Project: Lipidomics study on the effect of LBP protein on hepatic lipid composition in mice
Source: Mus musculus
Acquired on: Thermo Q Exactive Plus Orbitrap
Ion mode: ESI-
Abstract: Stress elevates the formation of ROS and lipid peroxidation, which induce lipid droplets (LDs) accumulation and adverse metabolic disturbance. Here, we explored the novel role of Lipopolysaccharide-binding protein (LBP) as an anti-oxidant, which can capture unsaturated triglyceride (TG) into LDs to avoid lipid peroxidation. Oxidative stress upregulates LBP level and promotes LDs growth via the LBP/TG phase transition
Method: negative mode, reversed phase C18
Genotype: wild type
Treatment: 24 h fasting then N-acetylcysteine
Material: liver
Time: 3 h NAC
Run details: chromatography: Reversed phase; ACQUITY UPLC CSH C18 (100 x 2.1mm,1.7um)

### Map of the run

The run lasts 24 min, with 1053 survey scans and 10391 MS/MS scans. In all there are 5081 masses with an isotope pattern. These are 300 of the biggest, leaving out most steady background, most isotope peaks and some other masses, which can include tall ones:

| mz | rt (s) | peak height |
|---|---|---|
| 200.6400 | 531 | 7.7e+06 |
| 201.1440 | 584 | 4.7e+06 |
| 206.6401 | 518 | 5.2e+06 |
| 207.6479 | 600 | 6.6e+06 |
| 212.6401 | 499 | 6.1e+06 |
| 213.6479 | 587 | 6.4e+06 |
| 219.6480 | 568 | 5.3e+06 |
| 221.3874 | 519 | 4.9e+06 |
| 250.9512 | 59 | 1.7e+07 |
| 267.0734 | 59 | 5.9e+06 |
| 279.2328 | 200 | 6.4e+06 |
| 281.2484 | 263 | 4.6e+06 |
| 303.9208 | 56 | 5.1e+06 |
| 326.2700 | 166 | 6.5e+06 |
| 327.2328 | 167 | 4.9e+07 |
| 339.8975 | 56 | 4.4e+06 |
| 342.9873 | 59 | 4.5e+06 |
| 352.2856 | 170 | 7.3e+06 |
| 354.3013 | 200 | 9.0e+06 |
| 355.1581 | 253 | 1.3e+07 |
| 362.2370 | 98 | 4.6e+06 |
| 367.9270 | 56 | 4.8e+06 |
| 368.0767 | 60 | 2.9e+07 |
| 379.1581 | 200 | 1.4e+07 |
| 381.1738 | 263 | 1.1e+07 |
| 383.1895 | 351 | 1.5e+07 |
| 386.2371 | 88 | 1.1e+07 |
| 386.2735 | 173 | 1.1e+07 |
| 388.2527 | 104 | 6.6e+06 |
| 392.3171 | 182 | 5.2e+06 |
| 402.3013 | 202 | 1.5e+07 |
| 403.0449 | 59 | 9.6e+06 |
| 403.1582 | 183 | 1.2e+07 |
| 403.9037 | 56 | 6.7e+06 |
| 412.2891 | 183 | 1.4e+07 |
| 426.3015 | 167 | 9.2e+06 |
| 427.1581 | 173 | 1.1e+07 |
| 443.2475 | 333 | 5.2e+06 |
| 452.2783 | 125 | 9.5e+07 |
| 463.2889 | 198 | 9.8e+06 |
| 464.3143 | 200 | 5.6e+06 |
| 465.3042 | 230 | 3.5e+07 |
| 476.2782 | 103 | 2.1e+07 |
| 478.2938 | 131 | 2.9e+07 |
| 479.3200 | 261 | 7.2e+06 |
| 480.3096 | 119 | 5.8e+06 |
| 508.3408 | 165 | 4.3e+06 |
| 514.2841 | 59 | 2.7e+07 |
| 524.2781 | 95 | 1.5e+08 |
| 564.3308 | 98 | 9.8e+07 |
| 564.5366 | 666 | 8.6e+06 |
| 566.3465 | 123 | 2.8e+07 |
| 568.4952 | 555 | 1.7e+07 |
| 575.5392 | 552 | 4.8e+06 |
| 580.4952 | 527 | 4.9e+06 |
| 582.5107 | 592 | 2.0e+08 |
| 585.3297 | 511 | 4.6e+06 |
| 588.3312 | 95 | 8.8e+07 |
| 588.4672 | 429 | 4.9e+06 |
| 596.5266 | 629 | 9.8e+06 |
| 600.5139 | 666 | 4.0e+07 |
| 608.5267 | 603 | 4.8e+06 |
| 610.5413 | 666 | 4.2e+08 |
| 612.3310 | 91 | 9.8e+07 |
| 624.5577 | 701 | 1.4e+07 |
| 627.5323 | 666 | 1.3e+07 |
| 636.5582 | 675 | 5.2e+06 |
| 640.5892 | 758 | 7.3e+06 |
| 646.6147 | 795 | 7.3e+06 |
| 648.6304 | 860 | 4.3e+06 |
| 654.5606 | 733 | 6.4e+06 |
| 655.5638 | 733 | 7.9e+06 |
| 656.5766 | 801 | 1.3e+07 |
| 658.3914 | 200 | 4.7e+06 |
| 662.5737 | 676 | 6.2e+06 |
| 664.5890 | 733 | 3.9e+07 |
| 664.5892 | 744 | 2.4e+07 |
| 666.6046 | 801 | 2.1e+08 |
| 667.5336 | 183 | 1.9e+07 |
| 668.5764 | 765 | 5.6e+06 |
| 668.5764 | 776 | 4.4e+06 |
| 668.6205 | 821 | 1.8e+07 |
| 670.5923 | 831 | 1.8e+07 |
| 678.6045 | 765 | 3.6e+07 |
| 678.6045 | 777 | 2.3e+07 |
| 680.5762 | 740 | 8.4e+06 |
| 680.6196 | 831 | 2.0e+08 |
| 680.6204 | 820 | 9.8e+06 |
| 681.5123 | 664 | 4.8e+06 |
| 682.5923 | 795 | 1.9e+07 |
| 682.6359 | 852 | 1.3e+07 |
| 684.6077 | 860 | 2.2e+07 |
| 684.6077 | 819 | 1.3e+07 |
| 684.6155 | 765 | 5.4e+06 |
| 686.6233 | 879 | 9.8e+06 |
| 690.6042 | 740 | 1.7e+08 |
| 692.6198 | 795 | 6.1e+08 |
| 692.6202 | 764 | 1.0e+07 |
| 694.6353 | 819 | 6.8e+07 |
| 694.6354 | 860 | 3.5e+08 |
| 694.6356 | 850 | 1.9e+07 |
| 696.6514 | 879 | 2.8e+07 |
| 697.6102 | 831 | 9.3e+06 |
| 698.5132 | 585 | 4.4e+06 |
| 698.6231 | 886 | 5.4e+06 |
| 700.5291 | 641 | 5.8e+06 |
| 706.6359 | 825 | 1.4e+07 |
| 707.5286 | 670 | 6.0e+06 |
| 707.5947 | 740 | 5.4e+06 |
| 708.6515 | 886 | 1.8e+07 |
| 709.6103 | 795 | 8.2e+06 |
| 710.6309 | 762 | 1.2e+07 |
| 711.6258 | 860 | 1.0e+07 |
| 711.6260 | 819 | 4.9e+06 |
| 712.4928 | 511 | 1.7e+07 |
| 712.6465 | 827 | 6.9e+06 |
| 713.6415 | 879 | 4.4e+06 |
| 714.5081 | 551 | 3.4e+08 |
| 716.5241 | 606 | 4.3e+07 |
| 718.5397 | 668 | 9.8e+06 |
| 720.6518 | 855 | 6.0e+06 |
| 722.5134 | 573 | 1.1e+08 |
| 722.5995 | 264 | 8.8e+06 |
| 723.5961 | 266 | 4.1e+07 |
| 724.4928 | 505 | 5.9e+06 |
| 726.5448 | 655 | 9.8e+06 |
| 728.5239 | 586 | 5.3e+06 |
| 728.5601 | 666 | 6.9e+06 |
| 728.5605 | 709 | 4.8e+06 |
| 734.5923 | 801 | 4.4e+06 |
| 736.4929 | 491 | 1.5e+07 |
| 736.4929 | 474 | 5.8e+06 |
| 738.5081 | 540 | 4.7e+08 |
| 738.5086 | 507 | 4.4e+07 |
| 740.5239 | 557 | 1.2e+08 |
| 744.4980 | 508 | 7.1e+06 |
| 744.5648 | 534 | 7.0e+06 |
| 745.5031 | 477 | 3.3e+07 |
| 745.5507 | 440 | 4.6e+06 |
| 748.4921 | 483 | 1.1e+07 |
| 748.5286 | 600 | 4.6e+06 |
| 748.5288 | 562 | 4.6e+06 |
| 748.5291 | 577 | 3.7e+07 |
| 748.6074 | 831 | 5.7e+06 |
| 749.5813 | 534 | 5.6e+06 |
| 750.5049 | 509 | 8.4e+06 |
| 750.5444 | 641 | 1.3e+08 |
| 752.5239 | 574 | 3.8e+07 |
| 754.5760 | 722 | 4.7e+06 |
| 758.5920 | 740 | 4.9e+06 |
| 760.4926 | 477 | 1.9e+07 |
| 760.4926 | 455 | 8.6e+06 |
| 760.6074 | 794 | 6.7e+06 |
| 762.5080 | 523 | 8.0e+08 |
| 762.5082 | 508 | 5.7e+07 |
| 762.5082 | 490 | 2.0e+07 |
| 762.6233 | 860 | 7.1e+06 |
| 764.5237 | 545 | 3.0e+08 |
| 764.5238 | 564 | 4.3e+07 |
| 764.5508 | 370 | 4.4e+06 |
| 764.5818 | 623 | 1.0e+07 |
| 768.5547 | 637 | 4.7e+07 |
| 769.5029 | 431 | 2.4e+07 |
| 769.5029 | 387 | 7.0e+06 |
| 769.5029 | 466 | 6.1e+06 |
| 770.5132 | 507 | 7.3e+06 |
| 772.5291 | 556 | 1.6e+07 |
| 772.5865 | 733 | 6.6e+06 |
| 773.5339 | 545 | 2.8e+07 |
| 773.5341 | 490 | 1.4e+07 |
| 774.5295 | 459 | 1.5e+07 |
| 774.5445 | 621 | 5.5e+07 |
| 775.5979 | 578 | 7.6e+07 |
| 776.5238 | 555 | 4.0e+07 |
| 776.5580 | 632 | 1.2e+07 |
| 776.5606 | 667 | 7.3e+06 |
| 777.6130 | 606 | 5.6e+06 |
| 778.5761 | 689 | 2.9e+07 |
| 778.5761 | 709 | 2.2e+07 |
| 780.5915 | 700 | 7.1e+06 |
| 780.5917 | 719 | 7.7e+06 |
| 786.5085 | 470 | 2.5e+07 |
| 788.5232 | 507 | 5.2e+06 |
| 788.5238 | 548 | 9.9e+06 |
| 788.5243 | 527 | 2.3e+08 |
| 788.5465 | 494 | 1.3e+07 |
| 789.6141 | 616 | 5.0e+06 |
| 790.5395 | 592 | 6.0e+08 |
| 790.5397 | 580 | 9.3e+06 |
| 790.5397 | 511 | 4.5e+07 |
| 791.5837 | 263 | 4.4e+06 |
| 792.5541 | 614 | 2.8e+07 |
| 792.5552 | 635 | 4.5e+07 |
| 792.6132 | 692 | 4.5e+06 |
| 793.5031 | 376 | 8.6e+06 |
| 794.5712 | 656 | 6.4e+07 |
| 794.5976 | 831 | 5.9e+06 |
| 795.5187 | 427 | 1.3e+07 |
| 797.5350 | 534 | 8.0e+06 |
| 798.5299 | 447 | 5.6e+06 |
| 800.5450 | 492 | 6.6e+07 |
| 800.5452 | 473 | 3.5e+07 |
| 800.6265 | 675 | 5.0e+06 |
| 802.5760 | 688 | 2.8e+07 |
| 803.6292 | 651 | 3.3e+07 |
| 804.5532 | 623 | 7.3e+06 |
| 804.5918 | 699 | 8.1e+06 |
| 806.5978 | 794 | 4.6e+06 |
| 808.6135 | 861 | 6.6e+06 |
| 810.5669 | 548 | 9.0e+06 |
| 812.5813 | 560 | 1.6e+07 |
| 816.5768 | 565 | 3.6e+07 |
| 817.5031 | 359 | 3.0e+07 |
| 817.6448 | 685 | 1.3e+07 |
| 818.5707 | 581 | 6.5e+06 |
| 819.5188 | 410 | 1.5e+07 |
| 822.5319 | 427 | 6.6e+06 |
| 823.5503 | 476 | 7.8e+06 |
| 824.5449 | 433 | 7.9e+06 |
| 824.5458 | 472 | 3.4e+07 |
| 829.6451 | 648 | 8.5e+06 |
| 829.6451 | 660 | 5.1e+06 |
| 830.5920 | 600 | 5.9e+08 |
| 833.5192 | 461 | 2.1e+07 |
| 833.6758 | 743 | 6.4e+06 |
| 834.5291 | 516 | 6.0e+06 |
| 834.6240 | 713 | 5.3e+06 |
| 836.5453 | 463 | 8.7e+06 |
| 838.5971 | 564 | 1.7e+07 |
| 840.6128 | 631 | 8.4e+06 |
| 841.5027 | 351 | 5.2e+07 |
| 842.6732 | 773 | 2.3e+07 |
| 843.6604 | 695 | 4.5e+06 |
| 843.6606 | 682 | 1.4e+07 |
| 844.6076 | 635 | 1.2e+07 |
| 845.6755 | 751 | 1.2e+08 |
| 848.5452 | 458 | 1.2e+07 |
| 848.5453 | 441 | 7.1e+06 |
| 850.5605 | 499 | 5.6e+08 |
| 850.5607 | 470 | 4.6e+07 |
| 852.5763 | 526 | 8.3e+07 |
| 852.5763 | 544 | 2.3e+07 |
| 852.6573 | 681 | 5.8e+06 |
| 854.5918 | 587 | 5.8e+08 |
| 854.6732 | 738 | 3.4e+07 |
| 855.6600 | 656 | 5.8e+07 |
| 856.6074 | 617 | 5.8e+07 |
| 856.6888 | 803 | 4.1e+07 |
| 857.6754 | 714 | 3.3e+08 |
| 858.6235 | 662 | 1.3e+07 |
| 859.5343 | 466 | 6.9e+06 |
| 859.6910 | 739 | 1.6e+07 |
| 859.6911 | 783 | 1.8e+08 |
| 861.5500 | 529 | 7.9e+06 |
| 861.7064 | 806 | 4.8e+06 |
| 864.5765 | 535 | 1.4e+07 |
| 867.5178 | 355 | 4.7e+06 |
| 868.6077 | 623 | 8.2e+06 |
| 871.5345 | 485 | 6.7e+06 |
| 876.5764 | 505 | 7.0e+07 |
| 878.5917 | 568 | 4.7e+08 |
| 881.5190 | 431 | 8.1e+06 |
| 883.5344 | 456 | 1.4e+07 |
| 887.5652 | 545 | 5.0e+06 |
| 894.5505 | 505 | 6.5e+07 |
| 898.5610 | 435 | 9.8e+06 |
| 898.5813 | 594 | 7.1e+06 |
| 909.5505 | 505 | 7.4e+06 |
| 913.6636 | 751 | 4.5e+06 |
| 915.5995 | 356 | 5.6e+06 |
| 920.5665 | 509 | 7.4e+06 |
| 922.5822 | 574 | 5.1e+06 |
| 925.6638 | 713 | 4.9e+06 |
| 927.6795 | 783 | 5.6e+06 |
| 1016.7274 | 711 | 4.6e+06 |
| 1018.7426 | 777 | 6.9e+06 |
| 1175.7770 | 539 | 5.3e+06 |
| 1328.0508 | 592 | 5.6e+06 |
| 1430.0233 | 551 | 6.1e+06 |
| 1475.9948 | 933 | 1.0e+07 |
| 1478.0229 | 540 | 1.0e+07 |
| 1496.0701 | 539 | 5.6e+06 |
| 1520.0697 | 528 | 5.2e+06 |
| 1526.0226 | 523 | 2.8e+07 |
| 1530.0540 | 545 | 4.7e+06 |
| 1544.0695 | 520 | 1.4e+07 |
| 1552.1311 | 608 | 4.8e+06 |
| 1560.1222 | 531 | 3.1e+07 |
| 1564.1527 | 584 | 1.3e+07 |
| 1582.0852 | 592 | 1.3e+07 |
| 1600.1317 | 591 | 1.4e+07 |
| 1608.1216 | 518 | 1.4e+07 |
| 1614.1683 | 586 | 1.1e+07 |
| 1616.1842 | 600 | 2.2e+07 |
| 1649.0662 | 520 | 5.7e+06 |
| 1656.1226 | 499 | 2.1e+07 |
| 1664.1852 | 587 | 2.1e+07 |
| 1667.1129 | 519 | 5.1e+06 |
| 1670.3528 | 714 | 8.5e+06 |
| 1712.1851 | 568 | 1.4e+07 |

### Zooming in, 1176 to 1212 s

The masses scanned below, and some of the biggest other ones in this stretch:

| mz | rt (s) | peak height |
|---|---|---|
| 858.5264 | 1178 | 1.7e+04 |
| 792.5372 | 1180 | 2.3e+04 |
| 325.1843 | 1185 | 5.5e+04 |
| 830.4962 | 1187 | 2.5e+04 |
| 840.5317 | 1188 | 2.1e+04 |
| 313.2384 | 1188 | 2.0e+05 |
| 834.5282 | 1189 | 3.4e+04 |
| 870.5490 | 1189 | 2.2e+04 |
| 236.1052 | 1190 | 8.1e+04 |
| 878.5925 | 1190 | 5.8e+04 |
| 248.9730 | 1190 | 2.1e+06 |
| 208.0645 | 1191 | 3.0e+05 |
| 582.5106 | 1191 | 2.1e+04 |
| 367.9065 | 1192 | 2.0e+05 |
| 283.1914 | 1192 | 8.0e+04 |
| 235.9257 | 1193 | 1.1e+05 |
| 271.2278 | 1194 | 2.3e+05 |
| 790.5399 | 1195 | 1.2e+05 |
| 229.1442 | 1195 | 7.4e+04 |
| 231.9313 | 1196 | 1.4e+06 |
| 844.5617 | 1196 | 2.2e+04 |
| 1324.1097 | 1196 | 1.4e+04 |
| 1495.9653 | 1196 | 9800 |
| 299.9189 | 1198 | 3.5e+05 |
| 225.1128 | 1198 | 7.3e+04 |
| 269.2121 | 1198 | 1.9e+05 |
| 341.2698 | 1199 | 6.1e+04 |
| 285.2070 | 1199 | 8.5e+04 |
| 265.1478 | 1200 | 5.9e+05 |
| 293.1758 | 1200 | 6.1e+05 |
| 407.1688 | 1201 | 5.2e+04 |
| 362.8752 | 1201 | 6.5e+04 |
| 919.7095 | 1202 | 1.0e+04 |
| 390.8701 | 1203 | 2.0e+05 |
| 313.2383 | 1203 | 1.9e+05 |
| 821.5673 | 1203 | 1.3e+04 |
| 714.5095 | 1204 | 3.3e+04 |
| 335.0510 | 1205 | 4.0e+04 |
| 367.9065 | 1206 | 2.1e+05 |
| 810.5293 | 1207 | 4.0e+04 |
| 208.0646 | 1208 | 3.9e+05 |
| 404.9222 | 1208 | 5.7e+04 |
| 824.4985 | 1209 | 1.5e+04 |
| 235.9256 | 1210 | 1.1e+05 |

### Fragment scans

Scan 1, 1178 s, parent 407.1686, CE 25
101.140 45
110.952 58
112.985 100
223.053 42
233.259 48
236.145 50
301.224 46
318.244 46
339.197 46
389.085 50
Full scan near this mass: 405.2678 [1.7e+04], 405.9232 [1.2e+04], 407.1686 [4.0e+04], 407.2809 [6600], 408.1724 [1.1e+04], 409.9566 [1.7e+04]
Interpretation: The ion is C19H26F3O6-. This ion alone may not settle the call. Much of the strong signal is not assigned to this ion.

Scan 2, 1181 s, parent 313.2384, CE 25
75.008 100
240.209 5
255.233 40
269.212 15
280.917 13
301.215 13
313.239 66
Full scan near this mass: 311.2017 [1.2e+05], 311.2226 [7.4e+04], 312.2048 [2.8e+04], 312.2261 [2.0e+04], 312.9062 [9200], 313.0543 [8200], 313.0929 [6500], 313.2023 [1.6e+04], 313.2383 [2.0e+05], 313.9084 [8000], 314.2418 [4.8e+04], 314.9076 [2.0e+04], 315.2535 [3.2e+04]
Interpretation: C18H33O4-; most likely C18H34O4 as [M-H]-. No structure assigned.

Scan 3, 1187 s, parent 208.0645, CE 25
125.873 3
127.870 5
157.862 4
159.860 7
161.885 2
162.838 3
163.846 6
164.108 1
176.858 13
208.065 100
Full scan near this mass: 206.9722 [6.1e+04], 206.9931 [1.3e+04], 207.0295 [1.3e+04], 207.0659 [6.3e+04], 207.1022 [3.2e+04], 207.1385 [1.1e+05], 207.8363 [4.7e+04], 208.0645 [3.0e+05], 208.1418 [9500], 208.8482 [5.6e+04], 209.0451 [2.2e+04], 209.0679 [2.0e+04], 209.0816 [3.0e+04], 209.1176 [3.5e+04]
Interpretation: Likely inorganic or metal-containing ion. Estimated probability 0.80.

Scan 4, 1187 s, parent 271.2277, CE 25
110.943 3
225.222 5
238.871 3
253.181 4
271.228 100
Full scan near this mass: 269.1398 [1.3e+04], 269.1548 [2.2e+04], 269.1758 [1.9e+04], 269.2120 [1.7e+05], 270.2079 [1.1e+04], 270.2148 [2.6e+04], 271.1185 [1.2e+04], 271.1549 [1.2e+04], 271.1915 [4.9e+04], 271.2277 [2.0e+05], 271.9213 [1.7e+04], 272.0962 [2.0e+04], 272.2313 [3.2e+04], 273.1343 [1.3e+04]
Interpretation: The ion is C16H31O3-.

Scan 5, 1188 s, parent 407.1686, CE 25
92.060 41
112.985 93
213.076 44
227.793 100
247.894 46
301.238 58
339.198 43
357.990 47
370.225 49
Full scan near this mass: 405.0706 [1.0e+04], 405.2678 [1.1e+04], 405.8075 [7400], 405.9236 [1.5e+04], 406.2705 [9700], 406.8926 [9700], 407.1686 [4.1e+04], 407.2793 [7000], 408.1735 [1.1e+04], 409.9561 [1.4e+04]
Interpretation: The ion is C19H26F3O6-. This ion alone may not settle the call. Much of the strong signal is not assigned to this ion.

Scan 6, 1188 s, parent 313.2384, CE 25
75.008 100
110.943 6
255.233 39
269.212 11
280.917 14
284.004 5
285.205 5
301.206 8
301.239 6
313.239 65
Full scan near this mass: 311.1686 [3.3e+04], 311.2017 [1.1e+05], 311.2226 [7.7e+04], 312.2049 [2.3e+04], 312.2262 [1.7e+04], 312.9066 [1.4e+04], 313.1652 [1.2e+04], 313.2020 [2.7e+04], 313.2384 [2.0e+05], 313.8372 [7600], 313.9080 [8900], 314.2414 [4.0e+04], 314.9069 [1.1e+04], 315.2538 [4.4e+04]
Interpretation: C18H33O4-; most likely C18H34O4 as [M-H]-. No structure assigned.

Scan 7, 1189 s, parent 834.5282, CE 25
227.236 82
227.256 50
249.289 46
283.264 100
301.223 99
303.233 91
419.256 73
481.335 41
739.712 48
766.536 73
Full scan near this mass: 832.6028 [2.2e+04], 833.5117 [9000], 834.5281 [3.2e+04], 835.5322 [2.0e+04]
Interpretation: Ion formula probably C46H77NO10P-. A better scan would help confirm this.

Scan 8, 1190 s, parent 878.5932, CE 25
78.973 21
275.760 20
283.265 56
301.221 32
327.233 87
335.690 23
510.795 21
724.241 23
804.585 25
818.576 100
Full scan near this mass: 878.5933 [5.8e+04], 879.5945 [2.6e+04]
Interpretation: The ion is C49H85NO10P-.

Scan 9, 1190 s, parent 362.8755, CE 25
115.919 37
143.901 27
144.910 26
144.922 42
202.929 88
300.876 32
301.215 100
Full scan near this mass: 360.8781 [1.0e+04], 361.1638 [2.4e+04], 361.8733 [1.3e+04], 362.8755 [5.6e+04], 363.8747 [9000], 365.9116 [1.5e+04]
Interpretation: Likely inorganic or metal-containing ion. Estimated probability 0.80.

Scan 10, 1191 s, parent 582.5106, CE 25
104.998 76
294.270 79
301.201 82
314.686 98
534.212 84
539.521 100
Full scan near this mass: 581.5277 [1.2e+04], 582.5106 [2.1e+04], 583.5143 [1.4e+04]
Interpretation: Ion formula probably C35H68NO5-. Much of the strong signal is not assigned to this ion.

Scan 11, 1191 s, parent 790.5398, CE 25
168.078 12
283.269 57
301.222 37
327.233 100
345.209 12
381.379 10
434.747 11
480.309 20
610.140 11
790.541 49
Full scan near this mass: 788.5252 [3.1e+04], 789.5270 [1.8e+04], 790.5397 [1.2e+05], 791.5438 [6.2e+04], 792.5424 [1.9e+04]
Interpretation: C45H77NO8P-; most likely C45H78NO8P as [M-H]-. No structure assigned. Estimated probability 0.96. Class: Glycerophospholipids.
Assigned peaks: 168.078 C9H12O3-• | 327.233 C22H31O2- | 345.209 C24H27NO-• | 480.309 C23H47NO7P- | 790.541 precursor

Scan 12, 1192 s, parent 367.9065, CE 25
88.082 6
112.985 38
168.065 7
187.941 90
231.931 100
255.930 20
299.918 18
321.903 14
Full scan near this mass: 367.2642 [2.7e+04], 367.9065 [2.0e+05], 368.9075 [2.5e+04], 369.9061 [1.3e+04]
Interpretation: Likely inorganic or metal-containing ion. Estimated probability 0.80.

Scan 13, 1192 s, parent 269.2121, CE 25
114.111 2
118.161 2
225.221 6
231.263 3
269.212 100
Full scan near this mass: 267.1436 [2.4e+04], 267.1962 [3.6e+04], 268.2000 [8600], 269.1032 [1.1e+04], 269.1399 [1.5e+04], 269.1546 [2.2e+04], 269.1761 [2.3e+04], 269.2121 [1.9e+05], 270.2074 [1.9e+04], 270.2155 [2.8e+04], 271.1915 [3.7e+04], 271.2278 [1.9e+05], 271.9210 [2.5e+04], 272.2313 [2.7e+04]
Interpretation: The ion is C16H29O3-.

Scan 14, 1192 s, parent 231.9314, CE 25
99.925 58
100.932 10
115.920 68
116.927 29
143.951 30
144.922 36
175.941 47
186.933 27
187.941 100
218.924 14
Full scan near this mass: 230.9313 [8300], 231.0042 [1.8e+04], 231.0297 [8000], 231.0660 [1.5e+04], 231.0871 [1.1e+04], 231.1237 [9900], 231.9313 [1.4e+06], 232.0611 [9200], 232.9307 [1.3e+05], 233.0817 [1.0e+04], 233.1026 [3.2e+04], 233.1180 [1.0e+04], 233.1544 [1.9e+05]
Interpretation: Likely inorganic or metal-containing ion. Estimated probability 0.80.

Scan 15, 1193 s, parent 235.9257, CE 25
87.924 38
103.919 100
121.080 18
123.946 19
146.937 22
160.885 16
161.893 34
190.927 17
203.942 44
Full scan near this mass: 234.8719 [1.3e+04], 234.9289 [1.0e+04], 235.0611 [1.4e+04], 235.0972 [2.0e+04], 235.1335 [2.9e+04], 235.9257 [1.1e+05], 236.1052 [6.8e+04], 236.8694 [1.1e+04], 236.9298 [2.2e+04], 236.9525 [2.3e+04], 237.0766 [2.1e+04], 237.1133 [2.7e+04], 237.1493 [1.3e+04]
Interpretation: Likely inorganic or metal-containing ion. Estimated probability 0.80.

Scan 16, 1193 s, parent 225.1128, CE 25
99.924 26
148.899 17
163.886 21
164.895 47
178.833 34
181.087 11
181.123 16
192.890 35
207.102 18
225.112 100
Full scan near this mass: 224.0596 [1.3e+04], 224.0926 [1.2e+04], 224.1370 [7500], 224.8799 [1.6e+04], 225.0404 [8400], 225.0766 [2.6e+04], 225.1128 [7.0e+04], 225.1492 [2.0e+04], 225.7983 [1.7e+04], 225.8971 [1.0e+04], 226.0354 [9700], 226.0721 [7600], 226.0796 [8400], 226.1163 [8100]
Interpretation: Losses from the precursor: H2O to 207.102, CO2 to 181.123. The spectrum may be mixed.

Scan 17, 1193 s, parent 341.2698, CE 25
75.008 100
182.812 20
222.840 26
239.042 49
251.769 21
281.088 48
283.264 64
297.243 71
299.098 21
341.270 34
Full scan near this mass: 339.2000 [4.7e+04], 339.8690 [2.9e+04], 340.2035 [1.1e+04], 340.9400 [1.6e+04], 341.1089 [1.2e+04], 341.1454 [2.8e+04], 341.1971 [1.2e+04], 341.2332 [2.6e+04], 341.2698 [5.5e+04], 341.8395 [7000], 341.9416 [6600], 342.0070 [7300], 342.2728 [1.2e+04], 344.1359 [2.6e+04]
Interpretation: Ion formula probably C20H37O4-. This ion alone may not settle the call. The spectrum may be mixed.

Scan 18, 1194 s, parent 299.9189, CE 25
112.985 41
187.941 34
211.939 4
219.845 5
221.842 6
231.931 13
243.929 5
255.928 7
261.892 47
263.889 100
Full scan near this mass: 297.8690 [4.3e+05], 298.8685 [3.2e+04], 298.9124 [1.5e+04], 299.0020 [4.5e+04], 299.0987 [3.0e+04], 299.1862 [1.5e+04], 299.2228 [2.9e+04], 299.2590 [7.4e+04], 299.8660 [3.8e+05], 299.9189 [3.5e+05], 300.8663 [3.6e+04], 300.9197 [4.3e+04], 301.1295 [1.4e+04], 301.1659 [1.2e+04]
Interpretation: Likely inorganic or metal-containing ion. Estimated probability 0.80. The spectrum may be mixed.

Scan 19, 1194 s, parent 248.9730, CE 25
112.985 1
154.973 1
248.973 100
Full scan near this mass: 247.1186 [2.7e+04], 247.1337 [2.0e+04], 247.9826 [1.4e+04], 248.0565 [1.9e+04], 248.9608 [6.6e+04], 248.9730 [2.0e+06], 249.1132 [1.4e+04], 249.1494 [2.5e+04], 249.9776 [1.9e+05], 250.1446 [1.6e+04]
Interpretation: Likely inorganic or metal-containing ion. A better scan would help confirm this. Estimated probability 0.78.

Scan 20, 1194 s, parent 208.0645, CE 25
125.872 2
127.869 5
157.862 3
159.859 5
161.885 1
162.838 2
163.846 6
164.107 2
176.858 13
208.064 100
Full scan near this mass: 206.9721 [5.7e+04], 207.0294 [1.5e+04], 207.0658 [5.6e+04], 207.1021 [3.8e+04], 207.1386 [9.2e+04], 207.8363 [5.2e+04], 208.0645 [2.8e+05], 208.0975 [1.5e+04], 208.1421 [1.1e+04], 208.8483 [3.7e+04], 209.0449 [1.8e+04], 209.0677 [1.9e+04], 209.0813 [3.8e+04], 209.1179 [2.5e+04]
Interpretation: Likely inorganic or metal-containing ion. Estimated probability 0.80.

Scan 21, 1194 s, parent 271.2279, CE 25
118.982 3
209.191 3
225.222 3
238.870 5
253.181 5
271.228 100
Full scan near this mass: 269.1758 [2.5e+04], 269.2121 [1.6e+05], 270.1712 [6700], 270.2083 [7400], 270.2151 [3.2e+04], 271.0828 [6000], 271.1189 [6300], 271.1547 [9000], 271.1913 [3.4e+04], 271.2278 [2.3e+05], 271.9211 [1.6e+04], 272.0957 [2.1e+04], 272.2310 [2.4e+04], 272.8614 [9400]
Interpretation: Ion formula probably C16H31O3-.

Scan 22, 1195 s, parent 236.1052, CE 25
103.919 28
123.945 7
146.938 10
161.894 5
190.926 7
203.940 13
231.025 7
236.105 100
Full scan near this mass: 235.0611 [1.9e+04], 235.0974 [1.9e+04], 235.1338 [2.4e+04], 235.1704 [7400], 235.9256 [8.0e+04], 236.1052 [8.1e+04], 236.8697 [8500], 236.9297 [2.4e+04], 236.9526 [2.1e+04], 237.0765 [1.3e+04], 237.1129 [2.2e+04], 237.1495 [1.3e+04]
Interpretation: Likely inorganic or metal-containing ion. Estimated probability 0.80. The spectrum may be mixed.

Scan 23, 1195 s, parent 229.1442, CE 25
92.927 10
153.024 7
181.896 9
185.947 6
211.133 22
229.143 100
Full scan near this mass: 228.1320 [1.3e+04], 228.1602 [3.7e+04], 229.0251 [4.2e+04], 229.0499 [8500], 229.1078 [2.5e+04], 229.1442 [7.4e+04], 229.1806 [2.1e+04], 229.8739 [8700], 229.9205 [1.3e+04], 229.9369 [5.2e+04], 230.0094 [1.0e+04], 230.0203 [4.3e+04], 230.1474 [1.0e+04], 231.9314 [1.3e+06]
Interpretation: Ion formula probably C12H21O4-. The spectrum may be mixed.

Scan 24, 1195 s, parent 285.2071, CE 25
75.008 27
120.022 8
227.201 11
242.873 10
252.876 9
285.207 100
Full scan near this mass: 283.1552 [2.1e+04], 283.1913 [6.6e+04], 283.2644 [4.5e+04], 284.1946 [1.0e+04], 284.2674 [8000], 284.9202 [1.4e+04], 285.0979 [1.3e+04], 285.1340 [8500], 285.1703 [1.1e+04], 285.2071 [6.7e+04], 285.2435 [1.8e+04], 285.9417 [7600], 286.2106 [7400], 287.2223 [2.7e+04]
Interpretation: Ion formula probably C16H29O4-.

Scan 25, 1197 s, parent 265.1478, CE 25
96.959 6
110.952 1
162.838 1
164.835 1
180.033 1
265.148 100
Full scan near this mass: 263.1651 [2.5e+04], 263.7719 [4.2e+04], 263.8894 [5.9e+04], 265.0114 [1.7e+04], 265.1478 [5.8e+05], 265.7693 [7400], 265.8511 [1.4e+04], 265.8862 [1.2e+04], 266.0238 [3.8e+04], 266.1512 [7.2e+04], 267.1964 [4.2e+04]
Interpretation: Ion formula probably C12H25O4S-.

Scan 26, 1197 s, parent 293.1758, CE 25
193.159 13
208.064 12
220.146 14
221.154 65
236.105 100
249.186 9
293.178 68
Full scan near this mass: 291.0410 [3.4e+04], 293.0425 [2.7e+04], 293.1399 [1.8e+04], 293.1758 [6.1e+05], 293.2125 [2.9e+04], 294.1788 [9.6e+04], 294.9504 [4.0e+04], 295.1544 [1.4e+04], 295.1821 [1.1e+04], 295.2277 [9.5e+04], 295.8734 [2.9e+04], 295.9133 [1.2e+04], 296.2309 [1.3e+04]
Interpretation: Formula candidates: C17H25O4-, score 0.89. If C17H25O4-: assigned product ions: 249.186 C16H25O2-, 221.154 C14H21O2-, 193.159 C13H21O-.

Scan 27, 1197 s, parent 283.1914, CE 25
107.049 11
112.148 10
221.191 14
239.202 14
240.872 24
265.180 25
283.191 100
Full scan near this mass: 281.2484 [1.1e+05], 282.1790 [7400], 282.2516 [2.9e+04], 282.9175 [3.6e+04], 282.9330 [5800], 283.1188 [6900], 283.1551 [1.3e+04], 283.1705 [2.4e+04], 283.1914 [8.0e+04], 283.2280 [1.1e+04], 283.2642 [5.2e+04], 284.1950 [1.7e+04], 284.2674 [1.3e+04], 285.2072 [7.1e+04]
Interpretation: C16H27O4-; most likely C16H28O4 as [M-H]-. No structure assigned. Estimated probability 0.88. Class: Fatty Acyls. The spectrum may be mixed.
Assigned peaks: 107.049 C7H7O- | 221.191 C15H25O- loss of CH2O3 | 239.202 C15H27O2- loss of CO2 | 265.180 C16H25O3- loss of H2O | 283.191 precursor

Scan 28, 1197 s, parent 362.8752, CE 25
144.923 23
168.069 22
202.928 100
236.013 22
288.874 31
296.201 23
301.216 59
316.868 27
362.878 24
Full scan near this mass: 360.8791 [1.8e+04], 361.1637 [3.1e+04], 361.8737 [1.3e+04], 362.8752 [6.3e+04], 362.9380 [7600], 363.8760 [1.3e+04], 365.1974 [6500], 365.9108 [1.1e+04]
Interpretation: Likely inorganic or metal-containing ion. Estimated probability 0.80.

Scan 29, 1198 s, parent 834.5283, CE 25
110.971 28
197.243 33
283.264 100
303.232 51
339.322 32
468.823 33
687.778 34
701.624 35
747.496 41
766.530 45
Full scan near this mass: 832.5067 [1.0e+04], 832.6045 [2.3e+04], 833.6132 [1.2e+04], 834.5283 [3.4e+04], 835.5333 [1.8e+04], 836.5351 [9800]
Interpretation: Ion formula probably C46H77NO10P-.

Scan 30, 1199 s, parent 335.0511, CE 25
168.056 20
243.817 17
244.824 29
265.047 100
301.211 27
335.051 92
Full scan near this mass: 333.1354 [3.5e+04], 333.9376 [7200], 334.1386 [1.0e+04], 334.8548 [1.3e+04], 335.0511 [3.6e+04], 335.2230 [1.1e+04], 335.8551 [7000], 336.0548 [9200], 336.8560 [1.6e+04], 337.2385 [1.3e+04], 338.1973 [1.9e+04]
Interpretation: Tentatively Bisphenol AF, Oc1ccc(C(c2ccc(O)cc2)(C(F)(F)F)C(F)(F)F)cc1 (C15H10F6O2, [M-H]-). Estimated probability 0.52.
Structure candidates for C15H10F6O2 [M-H]-, most likely first: Bisphenol AF, Oc1ccc(C(c2ccc(O)cc2)(C(F)(F)F)C(F)(F)F)cc1, p=0.52 | Oc1ccccc1C(c1ccccc1O)(C(F)(F)F)C(F)(F)F, p=0.03 | other, p=0.45
Assigned peaks: 265.047 C14H8F3O2- loss of CHF3 | 335.051 precursor

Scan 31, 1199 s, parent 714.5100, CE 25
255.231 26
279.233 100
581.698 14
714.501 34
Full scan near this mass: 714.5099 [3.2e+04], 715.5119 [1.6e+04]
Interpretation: Ion formula probably C39H73NO8P-. Estimated probability 0.53.
Assigned peaks: 279.233 C18H31O2- | 714.501 precursor

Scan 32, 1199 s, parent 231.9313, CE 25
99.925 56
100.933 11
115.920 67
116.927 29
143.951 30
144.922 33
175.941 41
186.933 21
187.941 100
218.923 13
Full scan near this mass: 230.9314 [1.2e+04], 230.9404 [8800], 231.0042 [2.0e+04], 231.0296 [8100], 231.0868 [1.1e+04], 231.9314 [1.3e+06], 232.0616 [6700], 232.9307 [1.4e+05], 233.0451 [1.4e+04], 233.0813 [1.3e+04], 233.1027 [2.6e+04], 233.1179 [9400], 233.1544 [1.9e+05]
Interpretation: Likely inorganic or metal-containing ion. Estimated probability 0.80.

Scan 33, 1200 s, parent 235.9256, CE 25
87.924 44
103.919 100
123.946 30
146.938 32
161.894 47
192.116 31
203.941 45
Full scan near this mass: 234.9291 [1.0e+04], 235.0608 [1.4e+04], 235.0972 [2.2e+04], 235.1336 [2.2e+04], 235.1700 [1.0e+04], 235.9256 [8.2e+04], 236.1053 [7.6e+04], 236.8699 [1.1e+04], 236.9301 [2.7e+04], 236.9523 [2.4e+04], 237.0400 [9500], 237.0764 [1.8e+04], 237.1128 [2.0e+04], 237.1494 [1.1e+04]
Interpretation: Likely inorganic or metal-containing ion. Estimated probability 0.80. The spectrum may be mixed.

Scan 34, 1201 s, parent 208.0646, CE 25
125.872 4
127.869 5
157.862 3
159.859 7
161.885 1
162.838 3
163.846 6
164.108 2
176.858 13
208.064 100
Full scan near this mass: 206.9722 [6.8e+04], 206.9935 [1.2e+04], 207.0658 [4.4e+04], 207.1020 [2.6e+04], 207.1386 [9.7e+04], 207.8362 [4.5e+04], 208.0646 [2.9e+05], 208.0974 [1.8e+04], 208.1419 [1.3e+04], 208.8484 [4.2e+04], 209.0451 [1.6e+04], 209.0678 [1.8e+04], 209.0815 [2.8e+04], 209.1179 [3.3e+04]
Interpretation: Likely inorganic or metal-containing ion. Estimated probability 0.80.

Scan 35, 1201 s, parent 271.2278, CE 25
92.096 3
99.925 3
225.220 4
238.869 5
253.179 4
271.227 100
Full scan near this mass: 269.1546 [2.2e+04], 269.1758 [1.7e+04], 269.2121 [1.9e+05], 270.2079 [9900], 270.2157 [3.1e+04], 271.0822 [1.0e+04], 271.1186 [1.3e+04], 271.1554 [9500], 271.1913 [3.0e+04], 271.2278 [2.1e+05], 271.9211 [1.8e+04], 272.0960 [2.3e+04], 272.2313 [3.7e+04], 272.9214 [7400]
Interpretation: Ion formula probably C16H31O3-.

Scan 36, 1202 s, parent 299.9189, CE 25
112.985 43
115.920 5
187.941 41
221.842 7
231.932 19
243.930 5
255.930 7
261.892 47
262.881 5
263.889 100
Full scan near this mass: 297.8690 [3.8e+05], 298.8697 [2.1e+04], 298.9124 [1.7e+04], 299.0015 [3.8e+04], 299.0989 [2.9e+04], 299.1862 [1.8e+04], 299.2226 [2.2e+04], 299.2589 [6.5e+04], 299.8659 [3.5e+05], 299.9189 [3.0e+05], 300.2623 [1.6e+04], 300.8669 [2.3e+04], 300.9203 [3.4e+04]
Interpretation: Likely inorganic or metal-containing ion. Estimated probability 0.80. The spectrum may be mixed.

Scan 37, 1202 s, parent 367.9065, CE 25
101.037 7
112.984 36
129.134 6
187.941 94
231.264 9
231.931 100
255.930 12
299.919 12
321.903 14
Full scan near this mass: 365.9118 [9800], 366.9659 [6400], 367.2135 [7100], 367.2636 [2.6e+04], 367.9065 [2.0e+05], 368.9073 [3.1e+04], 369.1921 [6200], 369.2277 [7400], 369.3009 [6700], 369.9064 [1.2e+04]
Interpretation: Likely inorganic or metal-containing ion. Estimated probability 0.80.

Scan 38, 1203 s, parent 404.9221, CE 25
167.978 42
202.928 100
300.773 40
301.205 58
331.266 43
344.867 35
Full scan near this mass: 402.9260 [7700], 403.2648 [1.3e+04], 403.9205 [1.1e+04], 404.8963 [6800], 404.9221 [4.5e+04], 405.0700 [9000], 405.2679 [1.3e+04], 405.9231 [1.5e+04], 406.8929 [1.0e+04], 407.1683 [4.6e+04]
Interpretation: Likely inorganic or metal-containing ion. Estimated probability 0.65.

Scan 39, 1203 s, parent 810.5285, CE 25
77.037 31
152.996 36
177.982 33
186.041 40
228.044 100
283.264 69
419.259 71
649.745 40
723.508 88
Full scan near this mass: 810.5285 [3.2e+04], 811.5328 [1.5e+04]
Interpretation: Ion formula probably C44H77NO10P-. Estimated probability 0.84. Class: Glycerophospholipids.
Assigned peaks: 152.996 C3H6O5P- | 186.041 C7H8NO5- | 228.044 C9H11NO4P- | 283.264 C18H35O2- | 419.259 C28H35O3- | 723.508 C44H69NO7-•

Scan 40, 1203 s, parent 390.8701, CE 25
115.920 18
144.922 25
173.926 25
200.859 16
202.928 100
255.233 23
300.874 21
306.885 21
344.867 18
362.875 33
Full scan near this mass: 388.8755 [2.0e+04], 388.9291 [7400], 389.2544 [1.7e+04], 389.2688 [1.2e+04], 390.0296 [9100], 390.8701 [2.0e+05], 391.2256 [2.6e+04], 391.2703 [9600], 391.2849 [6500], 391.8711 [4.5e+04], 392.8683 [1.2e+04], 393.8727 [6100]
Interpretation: Likely inorganic or metal-containing ion. Estimated probability 0.80.

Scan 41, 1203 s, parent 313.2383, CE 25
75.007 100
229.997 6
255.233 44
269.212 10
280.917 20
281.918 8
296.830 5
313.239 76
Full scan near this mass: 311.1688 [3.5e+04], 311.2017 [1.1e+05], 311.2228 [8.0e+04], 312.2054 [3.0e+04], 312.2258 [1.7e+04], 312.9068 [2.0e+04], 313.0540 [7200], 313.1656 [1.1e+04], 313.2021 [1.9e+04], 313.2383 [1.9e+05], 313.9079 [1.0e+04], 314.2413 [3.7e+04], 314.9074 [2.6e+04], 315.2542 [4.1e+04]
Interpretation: C18H33O4-; most likely C18H34O4 as [M-H]-. No structure assigned.

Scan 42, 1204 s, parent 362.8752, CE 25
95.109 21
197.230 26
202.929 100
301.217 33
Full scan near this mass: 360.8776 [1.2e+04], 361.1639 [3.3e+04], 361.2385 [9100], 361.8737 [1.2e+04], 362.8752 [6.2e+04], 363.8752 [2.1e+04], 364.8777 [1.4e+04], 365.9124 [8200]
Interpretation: Likely inorganic or metal-containing ion. A better scan would help confirm this. Estimated probability 0.78.

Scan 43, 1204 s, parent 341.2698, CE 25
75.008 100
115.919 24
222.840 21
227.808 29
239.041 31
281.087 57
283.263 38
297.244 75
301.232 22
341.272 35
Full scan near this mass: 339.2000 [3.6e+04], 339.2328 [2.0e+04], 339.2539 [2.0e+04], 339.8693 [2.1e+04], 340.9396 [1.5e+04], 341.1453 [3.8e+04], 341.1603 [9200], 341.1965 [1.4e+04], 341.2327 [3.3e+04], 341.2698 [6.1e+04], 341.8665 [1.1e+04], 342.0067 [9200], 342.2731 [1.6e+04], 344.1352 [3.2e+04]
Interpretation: Ion formula probably C20H37O4-. This ion alone may not settle the call. The spectrum may be mixed.

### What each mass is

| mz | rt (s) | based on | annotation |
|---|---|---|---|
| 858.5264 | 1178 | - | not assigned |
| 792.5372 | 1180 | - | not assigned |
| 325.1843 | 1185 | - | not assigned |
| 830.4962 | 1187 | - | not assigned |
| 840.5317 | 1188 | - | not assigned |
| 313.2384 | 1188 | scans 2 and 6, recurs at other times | probably C18H34O4 [M-H]- (perhaps background, or a peak's tail) |
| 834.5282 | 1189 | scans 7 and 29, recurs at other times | tentatively C46H77NO10P- (perhaps background, or a peak's tail) |
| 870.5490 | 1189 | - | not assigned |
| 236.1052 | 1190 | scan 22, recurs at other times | probably an inorganic or metal-containing ion (perhaps background, or a peak's tail) |
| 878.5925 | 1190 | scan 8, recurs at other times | probably C49H85NO10P- (perhaps background, or a peak's tail) |
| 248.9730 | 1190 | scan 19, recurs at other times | probably an inorganic or metal-containing ion (perhaps background, or a peak's tail) |
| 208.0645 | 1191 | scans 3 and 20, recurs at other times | probably an inorganic or metal-containing ion (perhaps background, or a peak's tail) |
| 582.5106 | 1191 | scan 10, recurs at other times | tentatively C35H68NO5- (the spectrum may be mixed) (perhaps background, or a peak's tail) |
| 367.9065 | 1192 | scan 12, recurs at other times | probably an inorganic or metal-containing ion (perhaps background, or a peak's tail) |
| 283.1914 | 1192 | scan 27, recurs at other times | probably C16H28O4 [M-H]- (the spectrum may be mixed) (perhaps background, or a peak's tail) |
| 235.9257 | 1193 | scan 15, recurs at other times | probably an inorganic or metal-containing ion (perhaps background, or a peak's tail) |
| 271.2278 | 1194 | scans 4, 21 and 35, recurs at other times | probably C16H31O3- (perhaps background, or a peak's tail) |
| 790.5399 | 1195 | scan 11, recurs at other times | probably C45H78NO8P [M-H]- (perhaps background, or a peak's tail) |
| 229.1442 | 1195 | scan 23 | tentatively C12H21O4- (the spectrum may be mixed) |
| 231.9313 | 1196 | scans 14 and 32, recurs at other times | probably an inorganic or metal-containing ion (perhaps background, or a peak's tail) |
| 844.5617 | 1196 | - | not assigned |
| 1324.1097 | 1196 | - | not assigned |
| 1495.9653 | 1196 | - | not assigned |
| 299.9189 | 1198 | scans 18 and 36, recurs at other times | probably an inorganic or metal-containing ion (perhaps background, or a peak's tail) |
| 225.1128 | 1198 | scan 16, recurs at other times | not assigned (perhaps background, or a peak's tail) |
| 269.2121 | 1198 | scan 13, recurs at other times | probably C16H29O3- (perhaps background, or a peak's tail) |
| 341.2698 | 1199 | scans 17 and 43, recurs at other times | tentatively C20H37O4- (the spectrum may be mixed) (perhaps background, or a peak's tail) |
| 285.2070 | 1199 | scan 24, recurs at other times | tentatively C16H29O4- (perhaps background, or a peak's tail) |
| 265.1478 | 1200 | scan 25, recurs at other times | tentatively C12H25O4S- (perhaps background, or a peak's tail) |
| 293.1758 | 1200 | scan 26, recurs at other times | not assigned (perhaps background, or a peak's tail) |
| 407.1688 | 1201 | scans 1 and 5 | probably C19H26F3O6- (the spectrum may be mixed) |
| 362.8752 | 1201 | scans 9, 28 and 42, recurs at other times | probably an inorganic or metal-containing ion (perhaps background, or a peak's tail) |
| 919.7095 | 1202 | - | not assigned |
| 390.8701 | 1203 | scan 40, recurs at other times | probably an inorganic or metal-containing ion (perhaps background, or a peak's tail) |
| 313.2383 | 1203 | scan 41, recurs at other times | probably C18H34O4 [M-H]- (perhaps background, or a peak's tail) |
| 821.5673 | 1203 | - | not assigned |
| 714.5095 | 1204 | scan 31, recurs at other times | tentatively C39H73NO8P- (perhaps background, or a peak's tail) |
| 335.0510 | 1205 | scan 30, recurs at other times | tentatively Bisphenol AF, C15H10F6O2 [M-H]-, usually a lab contaminant (perhaps background, or a peak's tail) |
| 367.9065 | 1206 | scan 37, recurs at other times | probably an inorganic or metal-containing ion (perhaps background, or a peak's tail) |
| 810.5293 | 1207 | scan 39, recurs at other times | tentatively C44H77NO10P- (perhaps background, or a peak's tail) |
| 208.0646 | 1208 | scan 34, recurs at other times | probably an inorganic or metal-containing ion (perhaps background, or a peak's tail) |
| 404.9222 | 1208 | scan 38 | probably an inorganic or metal-containing ion |
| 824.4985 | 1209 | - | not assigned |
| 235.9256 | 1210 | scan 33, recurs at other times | probably an inorganic or metal-containing ion (perhaps background, or a peak's tail) |